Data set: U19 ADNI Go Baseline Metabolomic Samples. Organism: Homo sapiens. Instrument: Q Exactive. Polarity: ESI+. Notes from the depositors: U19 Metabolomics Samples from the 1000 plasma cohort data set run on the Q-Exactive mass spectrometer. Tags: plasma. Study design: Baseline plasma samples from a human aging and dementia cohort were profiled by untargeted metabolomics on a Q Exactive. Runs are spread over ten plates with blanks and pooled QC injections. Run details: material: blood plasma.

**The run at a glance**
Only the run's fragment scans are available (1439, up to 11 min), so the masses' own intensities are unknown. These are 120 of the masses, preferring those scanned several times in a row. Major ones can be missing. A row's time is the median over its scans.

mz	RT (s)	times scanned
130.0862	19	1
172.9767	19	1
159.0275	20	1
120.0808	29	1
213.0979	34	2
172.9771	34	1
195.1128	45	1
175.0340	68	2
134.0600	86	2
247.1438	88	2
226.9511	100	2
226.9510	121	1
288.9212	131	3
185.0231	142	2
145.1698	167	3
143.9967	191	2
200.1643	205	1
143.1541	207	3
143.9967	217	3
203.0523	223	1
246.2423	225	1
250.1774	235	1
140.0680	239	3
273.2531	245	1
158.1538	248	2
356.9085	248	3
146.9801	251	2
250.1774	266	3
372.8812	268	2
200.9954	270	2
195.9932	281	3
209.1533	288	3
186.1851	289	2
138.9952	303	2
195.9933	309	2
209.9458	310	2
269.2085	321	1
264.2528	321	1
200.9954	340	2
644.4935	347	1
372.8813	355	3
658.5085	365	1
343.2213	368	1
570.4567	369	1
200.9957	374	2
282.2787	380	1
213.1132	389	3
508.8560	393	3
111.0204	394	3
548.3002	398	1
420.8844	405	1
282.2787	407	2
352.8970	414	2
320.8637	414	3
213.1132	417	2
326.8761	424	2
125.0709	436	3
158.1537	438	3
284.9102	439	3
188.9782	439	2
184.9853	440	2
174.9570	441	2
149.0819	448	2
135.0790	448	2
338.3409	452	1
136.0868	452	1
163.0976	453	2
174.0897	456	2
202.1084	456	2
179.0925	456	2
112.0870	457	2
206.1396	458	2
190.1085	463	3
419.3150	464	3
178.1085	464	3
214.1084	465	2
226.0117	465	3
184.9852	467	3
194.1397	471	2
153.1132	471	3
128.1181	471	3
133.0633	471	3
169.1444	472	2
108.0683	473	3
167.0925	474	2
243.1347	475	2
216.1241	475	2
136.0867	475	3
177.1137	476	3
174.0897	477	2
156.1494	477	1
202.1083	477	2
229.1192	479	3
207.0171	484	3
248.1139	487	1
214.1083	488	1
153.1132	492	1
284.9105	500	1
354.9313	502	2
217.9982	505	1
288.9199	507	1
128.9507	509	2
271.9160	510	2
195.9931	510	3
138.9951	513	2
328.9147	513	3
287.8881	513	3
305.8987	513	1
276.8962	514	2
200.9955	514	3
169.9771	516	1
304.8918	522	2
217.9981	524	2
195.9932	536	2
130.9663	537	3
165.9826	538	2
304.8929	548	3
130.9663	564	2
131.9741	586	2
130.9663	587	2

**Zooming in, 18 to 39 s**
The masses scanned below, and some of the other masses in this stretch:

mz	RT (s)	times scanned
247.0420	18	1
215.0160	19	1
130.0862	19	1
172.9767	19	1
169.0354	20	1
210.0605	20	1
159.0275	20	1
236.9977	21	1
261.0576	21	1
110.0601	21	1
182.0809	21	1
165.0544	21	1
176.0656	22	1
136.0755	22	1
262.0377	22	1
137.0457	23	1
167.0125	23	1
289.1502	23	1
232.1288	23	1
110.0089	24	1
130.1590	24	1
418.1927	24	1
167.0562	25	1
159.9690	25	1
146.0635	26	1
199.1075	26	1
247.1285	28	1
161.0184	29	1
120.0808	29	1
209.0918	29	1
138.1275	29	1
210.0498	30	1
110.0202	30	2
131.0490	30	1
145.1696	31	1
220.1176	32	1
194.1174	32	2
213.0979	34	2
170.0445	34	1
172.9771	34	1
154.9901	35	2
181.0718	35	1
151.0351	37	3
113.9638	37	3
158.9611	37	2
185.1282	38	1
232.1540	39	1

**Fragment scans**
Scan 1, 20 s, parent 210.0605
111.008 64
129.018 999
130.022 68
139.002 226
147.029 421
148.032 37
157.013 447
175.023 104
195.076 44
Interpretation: Level 2: Citric acid | C6H8O7 | [M+NH4]+ | O=C(O)CC(O)(CC(=O)O)C(=O)O.
Peaks: 175.023 C6H7O6+ (H2O + NH3 lost); 157.013 C6H5O5+ (2 H2O + NH3 lost); 147.029 C5H7O5+ (CH5NO2 lost); 129.018 C5H5O4+; 111.008 C5H3O3+

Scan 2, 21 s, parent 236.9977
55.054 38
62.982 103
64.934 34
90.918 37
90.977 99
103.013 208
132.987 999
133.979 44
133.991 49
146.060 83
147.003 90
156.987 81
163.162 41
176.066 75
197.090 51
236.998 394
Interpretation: Elutes with scan 1, and together they fit one molecule, C6H8O7, as [M+NH4]+ there and [M+2Na-H]+ here. Without that clue: Likely inorganic or metal-containing ion. A better scan would help confirm this. (p = 0.78)

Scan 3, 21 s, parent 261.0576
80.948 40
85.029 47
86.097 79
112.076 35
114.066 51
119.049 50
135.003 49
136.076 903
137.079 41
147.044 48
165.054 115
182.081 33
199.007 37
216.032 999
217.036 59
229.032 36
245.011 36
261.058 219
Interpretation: Ion formula C8H14NaO8+; adduct and structure open. A better scan would help confirm this. Much of the strong signal is not assigned to this ion.

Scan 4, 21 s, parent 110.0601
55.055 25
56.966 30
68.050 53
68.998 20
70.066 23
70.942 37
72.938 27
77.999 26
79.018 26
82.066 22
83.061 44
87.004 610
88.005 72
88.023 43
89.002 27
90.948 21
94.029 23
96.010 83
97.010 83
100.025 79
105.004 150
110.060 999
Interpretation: Best ion formula, uncertain: C6H8NO+. The call may need more than this one scan.

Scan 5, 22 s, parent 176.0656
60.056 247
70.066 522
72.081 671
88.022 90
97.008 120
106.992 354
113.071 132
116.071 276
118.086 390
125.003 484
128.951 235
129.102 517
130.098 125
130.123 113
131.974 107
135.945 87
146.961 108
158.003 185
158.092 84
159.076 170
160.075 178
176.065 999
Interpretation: Small ions: 113.071 C5H9N2O+. No formula scored well. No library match.

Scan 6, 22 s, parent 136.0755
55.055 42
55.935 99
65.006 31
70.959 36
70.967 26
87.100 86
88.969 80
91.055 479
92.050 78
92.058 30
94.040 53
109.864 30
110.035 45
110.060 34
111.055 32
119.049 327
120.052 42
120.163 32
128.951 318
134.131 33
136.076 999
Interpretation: Ion formula C8H10NO+; adduct and structure open. A better scan would help confirm this. (p = 0.98).
Peaks: 136.076 C8H10NO+ precursor; 119.049 C8H7O+ (NH3 lost); 110.060 C6H8NO+ (C2H2 lost); 92.050 C6H6N+ (C2H4O lost); 91.055 C7H7+ (CH3NO lost); 55.055 C4H7+ (C4H3NO lost)

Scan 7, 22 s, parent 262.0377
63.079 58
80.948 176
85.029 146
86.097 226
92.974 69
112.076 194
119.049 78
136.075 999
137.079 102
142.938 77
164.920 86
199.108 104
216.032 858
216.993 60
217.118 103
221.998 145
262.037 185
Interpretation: Tentatively tyrosine O-sulfate, NC(Cc1ccc(OS(=O)(=O)O)cc1)C(=O)O (C9H11NO6S, [M+H]+). (p = 0.63).
Peaks: 262.037 C9H12NO6S+ precursor; 216.032 C8H10NO4S+ (CH2O2 lost); 136.075 C8H10NO+ (CH2O5S lost); 119.049 C8H7O+ (CH5NO5S lost); 112.076 C6H10NO+ (C3H2O5S lost); 85.029 C4H5O2+ (C5H7NO4S lost)
Structure candidates for C9H11NO6S [M+H]+, most likely first: tyrosine O-sulfate, NC(Cc1ccc(OS(=O)(=O)O)cc1)C(=O)O 0.63; N-sulfotyrosine, O=C(O)C(Cc1ccc(O)cc1)NS(=O)(=O)O 0.08; other 0.29

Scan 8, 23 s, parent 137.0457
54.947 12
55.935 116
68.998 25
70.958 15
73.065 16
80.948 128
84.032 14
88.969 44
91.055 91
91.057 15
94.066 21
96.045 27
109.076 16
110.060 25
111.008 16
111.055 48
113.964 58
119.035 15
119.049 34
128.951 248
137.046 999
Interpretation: Ion formula C5H5N4O+; adduct and structure open. A better scan would help confirm this.

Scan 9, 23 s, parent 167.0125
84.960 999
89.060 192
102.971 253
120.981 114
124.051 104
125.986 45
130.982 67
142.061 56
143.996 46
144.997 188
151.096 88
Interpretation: Likely inorganic or metal-containing ion. (p = 0.80)

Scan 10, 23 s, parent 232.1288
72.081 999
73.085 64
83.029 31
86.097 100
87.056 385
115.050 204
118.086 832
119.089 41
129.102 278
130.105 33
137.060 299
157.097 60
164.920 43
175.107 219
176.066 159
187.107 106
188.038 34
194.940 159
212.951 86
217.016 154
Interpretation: [M+H]+ of C9H17N3O4; a weak lead is Gly-Gly-Val, CC(C)C(NC(=O)CNC(=O)CN)C(=O)O or something close to it. (p = 0.64). Likely class: Carboxylic acids and derivatives.
Peaks: 187.107 C8H15N2O3+ (CH3NO lost); 176.066 C5H10N3O4+ (C4H8 lost); 175.107 C7H15N2O3+ (C2H3NO lost); 157.097 C7H13N2O2+ (C2H5NO2 lost); 137.060 C8H9O2+; 129.102 C6H13N2O+ (C3H5NO3 lost); 118.086 C5H12NO2+ (C4H6N2O2 lost); 115.050 C4H7N2O2+ (C5H11NO2 lost); 87.056 C3H7N2O+ (C6H11NO3 lost); 86.097 C5H12N+ (C4H6N2O4 lost); 72.081 C4H10N+ (C5H8N2O4 lost)

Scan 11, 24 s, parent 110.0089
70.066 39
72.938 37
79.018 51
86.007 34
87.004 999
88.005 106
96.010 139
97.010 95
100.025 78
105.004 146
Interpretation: Probably not a sample metabolite as such: magnesium adduct ion, MgC3H4NO2+. (p = 0.94)

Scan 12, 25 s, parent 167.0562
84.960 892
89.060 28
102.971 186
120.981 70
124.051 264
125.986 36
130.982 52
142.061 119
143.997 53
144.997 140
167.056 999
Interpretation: Likely formula C6H6N4O2 ([M+H]+, ion C6H7N4O2+).

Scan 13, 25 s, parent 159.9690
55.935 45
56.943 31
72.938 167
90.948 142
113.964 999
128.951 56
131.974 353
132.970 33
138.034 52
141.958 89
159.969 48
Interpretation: Likely inorganic or metal-containing ion. (p = 0.80)

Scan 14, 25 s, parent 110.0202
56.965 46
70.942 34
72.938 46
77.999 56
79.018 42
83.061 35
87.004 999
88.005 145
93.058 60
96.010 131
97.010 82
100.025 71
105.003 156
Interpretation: Likely inorganic or metal-containing ion. (p = 0.91)

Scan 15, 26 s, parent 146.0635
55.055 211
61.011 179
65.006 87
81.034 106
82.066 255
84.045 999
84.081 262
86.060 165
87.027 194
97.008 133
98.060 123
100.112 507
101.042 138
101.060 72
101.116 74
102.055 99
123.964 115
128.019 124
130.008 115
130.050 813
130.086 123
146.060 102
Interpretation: Best ion formula, uncertain: C6H12NOS+. (p = 0.70).
Peaks: 101.042 C5H9S+ (CH3NO lost); 98.060 C5H8NO+ (CH4S lost); 87.027 C4H7S+ (C2H5NO lost); 86.060 C4H8NO+ (C2H4S lost); 84.081 C5H10N+ (CH2OS lost); 84.045 C4H6NO+ (C2H6S lost); 82.066 C5H8N+ (CH4OS lost); 81.034 C5H5O+; 65.006 CH5OS+ (C5H7N lost); 61.011 C2H5S+ (C4H7NO lost); 55.055 C4H7+ (C2H5NOS lost)
Structure candidates for C6H11NOS [M+H]+, most likely first: 5-methylsulfinylpentyl nitrile, C[S+]([O-])CCCCC#N 0.13; other 0.87

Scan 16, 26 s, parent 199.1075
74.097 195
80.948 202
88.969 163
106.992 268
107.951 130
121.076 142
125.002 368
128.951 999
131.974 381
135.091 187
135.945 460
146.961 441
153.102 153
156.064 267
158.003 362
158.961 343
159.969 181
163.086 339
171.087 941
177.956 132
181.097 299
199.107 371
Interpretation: Best ion formula, uncertain: C9H15N2O3+. A better scan would help confirm this. Much of the strong signal is not assigned to this ion.

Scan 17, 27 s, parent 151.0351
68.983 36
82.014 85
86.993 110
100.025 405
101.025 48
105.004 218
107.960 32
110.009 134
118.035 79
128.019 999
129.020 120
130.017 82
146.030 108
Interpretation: Probably not a sample metabolite as such: magnesium adduct ion, MgC5H7N2O2+. (p = 0.79)

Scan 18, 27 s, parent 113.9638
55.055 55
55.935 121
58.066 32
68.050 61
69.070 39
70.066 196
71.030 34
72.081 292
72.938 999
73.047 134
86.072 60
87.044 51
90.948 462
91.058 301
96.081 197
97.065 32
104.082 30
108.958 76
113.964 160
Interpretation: Probably not a sample metabolite as such: iron adduct ion, FeC2H4NO+. (p = 0.97)

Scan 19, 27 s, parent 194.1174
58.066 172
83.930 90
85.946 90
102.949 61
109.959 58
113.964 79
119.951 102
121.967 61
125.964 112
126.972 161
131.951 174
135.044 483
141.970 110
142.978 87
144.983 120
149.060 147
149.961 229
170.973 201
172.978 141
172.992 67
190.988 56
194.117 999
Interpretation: Ion formula C11H16NO2+; adduct and structure open. A better scan would help confirm this.

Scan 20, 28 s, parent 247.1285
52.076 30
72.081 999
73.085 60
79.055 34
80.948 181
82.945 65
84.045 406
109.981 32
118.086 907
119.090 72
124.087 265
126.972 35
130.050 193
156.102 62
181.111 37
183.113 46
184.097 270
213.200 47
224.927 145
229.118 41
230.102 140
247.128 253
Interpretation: Tentatively gamma-glutamylvaline, CC(C)C(NC(=O)CCC(N)C(=O)O)C(=O)O (C10H18N2O5, [M+H]+). (p = 0.68). Likely class: Carboxylic acids and derivatives.
Peaks: 247.128 C10H19N2O5+ precursor; 230.102 C10H16NO5+ (NH3 lost); 229.118 C10H17N2O4+ (H2O lost); 184.097 C9H14NO3+ (CH5NO2 lost); 183.113 C9H15N2O2+ (CH2O2 + H2O lost); 156.102 C8H14NO2+ (C2H5NO3 lost); 130.050 C5H8NO3+ (C5H11NO2 lost); 118.086 C5H12NO2+ (C5H7NO3 lost); 84.045 C4H6NO+ (C6H13NO4 lost); 72.081 C4H10N+ (C6H9NO5 lost)
Structure candidates for C10H18N2O5 [M+H]+, most likely first: gamma-glutamylvaline, CC(C)C(NC(=O)CCC(N)C(=O)O)C(=O)O 0.68; 2-amino-5-[[(1S)-1-carboxybutyl]amino]-5-oxopentanoic acid, CCCC(NC(=O)CCC(N)C(=O)O)C(=O)O 0.04; other 0.28

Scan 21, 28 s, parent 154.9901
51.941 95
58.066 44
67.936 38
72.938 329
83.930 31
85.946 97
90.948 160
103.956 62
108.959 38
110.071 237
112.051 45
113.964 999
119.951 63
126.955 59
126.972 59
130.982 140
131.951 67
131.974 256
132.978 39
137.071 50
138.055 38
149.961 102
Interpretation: Likely inorganic or metal-containing ion. (p = 0.80)

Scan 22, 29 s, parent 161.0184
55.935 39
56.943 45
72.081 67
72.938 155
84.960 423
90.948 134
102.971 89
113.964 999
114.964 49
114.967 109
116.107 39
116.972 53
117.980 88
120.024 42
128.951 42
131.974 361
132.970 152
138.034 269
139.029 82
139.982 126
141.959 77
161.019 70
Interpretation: Likely inorganic or metal-containing ion. (p = 0.80)

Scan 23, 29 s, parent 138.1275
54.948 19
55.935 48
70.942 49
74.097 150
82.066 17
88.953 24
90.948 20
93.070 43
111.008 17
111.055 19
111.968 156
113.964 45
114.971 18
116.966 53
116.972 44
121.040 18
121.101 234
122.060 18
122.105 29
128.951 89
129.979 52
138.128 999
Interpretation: Ion formula C9H16N+; adduct and structure open.

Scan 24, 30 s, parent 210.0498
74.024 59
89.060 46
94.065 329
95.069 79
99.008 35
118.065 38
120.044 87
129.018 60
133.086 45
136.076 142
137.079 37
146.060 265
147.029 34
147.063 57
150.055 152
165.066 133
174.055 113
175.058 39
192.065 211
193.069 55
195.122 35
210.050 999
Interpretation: Small ions: 147.029 C5H7O5+, 129.018 C5H5O4+, 99.008 C4H3O3+, 89.060 C4H9O2+. No formula scored well. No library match.

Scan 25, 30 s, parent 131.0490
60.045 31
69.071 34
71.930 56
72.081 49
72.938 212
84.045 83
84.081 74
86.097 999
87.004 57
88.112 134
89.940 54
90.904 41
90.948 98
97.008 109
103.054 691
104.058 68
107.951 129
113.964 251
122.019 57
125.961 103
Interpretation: Losses from the precursor: CO to 103.054. Small ions: 103.054 C8H7+, 84.081 C5H10N+. No formula scored well. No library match.

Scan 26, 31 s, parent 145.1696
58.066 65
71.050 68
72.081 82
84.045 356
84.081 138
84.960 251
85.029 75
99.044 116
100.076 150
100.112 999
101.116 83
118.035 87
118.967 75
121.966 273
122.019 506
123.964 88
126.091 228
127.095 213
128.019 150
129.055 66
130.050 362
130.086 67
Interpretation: Likely formula C8H20N2 ([M+H]+, ion C8H21N2+). Much of the strong signal is not assigned to this ion.

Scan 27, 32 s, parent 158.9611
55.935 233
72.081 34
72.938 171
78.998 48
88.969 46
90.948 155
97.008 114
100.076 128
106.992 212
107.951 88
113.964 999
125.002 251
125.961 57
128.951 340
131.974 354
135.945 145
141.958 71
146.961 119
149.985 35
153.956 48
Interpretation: Likely inorganic or metal-containing ion. (p = 0.80)

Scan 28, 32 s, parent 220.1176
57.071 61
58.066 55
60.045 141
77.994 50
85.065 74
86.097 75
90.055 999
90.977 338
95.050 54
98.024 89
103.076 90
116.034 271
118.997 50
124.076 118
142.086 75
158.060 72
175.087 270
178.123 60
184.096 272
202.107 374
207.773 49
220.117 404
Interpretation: [M+H]+ of C9H17NO5, probably pantothenic acid, CC(C)(CO)C(O)C(=O)NCCC(=O)O. (p = 0.86). Likely class: Organooxygen compounds.
Peaks: 220.117 C9H18NO5+ precursor; 202.107 C9H16NO4+ (H2O lost); 184.096 C9H14NO3+ (2 H2O lost); 142.086 C7H12NO2+ (C2H6O3 lost); 124.076 C7H10NO+; 118.997 C3H3O5+ (C6H15N lost); 116.034 C4H6NO3+ (C5H12O2 lost); 103.076 C5H11O2+ (C4H7NO3 lost); 98.024 C4H4NO2+; 95.050 C6H7O+; 90.055 C3H8NO2+ (C6H10O3 lost); 86.097 C5H12N+ (C4H6O5 lost); 85.065 C5H9O+ (C4H9NO4 lost); 60.045 C2H6NO+ (C7H12O4 lost); 58.066 C3H8N+ (C6H10O5 lost); 57.071 C4H9+ (C5H9NO5 lost)
Structure candidates for C9H17NO5 [M+H]+, most likely first: pantothenic acid, CC(C)(CO)C(O)C(=O)NCCC(=O)O 0.86; other 0.14

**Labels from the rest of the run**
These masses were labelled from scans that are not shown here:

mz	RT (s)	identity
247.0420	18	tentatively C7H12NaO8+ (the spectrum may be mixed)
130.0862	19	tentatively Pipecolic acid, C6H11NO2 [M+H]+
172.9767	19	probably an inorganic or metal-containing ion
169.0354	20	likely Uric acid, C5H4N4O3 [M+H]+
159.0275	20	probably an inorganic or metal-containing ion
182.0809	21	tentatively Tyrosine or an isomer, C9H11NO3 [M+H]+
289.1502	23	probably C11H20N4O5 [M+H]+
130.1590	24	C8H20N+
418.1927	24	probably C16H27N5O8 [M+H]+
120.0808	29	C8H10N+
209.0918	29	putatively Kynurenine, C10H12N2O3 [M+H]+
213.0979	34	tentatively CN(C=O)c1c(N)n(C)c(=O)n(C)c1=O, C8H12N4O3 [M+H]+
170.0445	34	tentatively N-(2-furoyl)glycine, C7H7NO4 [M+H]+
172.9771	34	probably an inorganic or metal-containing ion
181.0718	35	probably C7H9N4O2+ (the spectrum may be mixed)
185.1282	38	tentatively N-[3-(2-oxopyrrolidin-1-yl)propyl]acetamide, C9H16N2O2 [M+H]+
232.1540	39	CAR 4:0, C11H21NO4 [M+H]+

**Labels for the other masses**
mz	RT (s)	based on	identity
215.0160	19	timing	probably [M+Na]+ of the molecule that gives 210.0605 (putatively Citric acid)
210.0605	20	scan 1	putatively Citric acid, C6H8O7 [M+NH4]+
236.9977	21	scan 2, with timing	probably [M+2Na-H]+ of the molecule that gives 210.0605 (putatively Citric acid)
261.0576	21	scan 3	probably C8H14NaO8+ (the spectrum may be mixed)
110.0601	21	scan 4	tentatively C6H8NO+
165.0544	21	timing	probably [M+H-NH3]+ of the molecule that gives 182.0809 (tentatively Tyrosine or an isomer)
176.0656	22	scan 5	unknown
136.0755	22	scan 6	probably C8H10NO+
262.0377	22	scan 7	tentatively tyrosine O-sulfate, C9H11NO6S [M+H]+
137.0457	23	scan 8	probably C5H5N4O+
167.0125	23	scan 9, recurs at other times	probably an inorganic or metal-containing ion (perhaps background, or a peak's tail)
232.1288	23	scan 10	tentatively Gly-Gly-Val or an isomer, C9H17N3O4 [M+H]+
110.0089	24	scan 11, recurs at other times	probably a magnesium adduct ion (perhaps background, or a peak's tail)
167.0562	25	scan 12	probably C6H6N4O2 [M+H]+
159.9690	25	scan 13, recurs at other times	probably an inorganic or metal-containing ion (perhaps background, or a peak's tail)
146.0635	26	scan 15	tentatively C6H12NOS+
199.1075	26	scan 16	tentatively C9H15N2O3+ (the spectrum may be mixed)
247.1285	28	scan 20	tentatively gamma-glutamylvaline, C10H18N2O5 [M+H]+
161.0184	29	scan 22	probably an inorganic or metal-containing ion
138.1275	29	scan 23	probably C9H16N+
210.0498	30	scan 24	unknown
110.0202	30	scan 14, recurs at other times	probably an inorganic or metal-containing ion (perhaps background, or a peak's tail)
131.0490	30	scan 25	unknown
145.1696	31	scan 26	probably C8H20N2 [M+H]+ (the spectrum may be mixed)
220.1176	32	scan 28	likely pantothenic acid, C9H17NO5 [M+H]+
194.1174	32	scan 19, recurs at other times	probably C11H16NO2+ (perhaps background, or a peak's tail)
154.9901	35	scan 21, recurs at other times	probably an inorganic or metal-containing ion (perhaps background, or a peak's tail)
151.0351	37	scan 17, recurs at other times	probably a magnesium adduct ion (perhaps background, or a peak's tail)
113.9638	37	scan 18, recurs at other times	probably an iron adduct ion (perhaps background, or a peak's tail)
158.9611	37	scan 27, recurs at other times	probably an inorganic or metal-containing ion (perhaps background, or a peak's tail)

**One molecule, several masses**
- At 20 s, 3 masses probably come from one molecule, putatively Citric acid (C6H8O7): 210.0605 [M+NH4]+, 215.0160 [M+Na]+ and 236.9977 [M+2Na-H]+.
- At 21 s, 2 masses probably come from one molecule, tentatively Tyrosine or an isomer (C9H11NO3): 182.0809 [M+H]+ and 165.0544 [M+H-NH3]+.